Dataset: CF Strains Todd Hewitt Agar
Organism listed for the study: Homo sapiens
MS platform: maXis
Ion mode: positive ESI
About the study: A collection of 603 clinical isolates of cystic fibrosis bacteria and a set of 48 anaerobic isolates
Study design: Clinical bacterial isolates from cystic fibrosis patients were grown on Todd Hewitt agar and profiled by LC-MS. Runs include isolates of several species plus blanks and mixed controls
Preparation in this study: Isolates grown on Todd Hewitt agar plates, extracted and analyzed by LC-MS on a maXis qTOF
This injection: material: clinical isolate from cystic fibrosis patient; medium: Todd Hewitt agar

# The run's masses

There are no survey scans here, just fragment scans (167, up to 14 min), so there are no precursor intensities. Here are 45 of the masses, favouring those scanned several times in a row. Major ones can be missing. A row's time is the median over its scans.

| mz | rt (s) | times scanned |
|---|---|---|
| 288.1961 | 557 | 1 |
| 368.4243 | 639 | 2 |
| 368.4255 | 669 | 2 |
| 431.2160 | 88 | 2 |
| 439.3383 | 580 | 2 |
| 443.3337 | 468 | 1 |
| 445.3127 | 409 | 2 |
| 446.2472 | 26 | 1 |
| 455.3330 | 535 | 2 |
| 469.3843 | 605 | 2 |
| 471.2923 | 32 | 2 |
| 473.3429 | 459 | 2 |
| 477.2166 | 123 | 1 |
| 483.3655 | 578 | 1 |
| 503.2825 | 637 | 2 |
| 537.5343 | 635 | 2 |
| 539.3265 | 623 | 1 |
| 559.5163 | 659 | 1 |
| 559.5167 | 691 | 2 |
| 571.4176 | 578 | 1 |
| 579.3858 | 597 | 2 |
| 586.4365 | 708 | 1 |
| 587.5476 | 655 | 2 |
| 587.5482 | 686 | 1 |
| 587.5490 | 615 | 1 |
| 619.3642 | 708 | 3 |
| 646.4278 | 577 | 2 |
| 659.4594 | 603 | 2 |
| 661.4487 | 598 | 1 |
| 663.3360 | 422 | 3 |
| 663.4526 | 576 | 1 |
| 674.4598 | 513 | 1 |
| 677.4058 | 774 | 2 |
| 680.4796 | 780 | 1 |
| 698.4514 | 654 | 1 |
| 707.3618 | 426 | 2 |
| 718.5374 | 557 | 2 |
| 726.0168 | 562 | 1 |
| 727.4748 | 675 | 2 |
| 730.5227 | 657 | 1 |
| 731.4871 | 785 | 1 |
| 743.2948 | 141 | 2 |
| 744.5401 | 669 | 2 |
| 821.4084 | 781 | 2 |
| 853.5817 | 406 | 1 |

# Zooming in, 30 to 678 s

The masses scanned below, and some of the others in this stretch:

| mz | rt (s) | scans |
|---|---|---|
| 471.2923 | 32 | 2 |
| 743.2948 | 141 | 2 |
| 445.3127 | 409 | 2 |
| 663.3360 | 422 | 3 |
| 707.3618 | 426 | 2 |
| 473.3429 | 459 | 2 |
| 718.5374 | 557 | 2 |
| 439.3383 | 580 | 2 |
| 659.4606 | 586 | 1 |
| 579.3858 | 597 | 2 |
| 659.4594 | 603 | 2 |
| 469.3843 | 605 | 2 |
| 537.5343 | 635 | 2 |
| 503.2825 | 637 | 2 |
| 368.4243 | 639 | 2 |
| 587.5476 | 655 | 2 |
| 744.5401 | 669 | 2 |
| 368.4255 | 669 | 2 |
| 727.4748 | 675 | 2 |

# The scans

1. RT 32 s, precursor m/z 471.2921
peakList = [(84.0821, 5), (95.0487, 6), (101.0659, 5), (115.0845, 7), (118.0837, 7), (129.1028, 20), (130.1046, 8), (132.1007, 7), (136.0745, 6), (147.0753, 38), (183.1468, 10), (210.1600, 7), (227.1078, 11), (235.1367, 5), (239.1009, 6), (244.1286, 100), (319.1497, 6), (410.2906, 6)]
Likely formula C21H38N6O6 ([M+H]+, ion C21H39N6O6+). A better scan would help confirm this.
Chance of each structure for C21H38N6O6 [M+H]+:
CC(C)C(NC(=O)C(N)CCCCN)C(=O)N1CCCC1C(=O)NC(CCC(N)=O)C(=O)O (in silico) (14%)
other (86%)
Peak assignments:
95.0487 C6H7O+
129.1028 C6H13N2O+
132.1007 C6H14NO2+
136.0745 C8H10NO+
147.0753 C5H11N2O3+
210.1600 C11H20N3O+
239.1009 C11H15N2O4+
244.1286 C10H18N3O4+

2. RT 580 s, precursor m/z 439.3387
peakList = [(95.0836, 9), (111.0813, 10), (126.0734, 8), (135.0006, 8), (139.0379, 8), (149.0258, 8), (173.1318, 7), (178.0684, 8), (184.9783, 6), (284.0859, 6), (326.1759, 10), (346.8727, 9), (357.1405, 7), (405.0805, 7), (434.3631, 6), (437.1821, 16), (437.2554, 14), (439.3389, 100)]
Best ion formula, uncertain: C24H48NaO5+. Another ion of the same compound would help confirm this.

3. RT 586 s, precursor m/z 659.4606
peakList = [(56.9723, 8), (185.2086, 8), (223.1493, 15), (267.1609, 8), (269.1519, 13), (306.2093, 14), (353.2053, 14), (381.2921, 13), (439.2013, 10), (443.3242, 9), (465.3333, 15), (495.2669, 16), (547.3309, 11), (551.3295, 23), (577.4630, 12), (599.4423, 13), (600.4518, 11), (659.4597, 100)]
Likely formula C36H64N2O7 ([M+Na]+, ion C36H64N2NaO7+). A better scan would help confirm this.
Peak assignments:
223.1493 C17H19+
381.2921 C18H41N2O6+
547.3309 C28H48N2NaO7+ (loss of C8H16)
659.4597 precursor

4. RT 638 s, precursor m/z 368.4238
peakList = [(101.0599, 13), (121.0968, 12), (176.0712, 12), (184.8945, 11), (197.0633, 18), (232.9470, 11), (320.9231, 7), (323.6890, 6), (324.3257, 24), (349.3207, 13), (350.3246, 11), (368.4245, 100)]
Best ion formula, uncertain: C25H54N+. A better scan would help confirm this. Much of the strong signal is not assigned to this ion.

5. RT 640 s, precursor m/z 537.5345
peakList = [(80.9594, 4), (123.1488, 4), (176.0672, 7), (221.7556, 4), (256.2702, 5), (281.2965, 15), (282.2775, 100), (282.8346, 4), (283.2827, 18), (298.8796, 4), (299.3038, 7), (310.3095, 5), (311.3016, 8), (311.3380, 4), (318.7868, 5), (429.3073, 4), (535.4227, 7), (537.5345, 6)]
Likely formula C34H68N2O2 ([M+H]+, ion C34H69N2O2+).
Chance of each structure for C34H68N2O2 [M+H]+:
N-[2-(hexadecanoylamino)ethyl]hexadecanamide, CCCCCCCCCCCCCCCC(=O)NCCNC(=O)CCCCCCCCCCCCCCC (37%)
2-hexyl-N-[2-(2-hexyldecanoylamino)ethyl]decanamide, CCCCCCCCC(CCCCCC)C(=O)NCCNC(=O)C(CCCCCC)CCCCCCCC (5%)
other (58%)
Peak assignments:
281.2965 C18H37N2+
282.2775 C18H36NO+
299.3038 C18H39N2O+
310.3095 C20H40NO+
537.5345 precursor

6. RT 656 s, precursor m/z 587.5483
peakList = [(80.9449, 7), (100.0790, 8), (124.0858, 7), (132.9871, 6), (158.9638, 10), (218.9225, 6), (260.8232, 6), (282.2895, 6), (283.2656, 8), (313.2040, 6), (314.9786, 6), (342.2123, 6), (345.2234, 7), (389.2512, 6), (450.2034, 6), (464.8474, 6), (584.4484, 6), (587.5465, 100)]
Best ion formula, uncertain: C36H72N2NaO2+. Another ion of the same compound would help confirm this.

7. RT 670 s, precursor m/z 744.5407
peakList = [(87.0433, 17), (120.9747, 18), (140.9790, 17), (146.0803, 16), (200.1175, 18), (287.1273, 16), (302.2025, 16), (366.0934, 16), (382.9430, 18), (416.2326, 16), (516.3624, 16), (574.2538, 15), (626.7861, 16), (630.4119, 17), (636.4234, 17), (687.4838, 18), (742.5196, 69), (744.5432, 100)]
Low-mass fragments fit 146.0803 C6H12NO3+, 87.0433 C4H7O2+.

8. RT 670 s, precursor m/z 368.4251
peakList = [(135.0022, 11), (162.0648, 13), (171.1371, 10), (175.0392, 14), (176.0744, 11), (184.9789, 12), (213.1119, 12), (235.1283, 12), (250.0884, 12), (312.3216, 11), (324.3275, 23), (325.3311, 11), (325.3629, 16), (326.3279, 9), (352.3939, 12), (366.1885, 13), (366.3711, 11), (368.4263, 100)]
Best ion formula, uncertain: C25H54N+. Much of the strong signal is not assigned to this ion.

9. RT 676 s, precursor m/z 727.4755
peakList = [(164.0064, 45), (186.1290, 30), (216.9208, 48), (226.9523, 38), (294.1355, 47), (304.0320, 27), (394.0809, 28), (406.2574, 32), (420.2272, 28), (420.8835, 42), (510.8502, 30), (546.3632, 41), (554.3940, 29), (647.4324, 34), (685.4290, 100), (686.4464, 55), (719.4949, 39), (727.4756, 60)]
Neutral losses: C3H6 to 685.4290.

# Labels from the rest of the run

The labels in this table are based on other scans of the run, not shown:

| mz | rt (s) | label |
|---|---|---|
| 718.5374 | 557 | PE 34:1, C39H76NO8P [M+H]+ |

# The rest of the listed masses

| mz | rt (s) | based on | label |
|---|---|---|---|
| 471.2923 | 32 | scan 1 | probably C21H38N6O6 [M+H]+ |
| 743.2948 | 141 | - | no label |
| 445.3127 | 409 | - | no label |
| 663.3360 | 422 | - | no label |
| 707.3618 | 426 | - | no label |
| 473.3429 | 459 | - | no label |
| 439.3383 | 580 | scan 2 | tentatively C24H48NaO5+ |
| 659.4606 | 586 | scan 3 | probably C36H64N2O7 [M+Na]+ |
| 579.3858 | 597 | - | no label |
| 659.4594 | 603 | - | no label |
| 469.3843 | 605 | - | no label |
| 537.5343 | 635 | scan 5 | probably C34H68N2O2 [M+H]+ |
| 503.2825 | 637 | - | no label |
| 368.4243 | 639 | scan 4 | tentatively C25H54N+ (the spectrum may be mixed) |
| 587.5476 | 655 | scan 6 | tentatively C36H72N2NaO2+ |
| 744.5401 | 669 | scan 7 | no label |
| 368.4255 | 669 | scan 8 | tentatively C25H54N+ (the spectrum may be mixed) |
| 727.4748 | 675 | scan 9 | no label |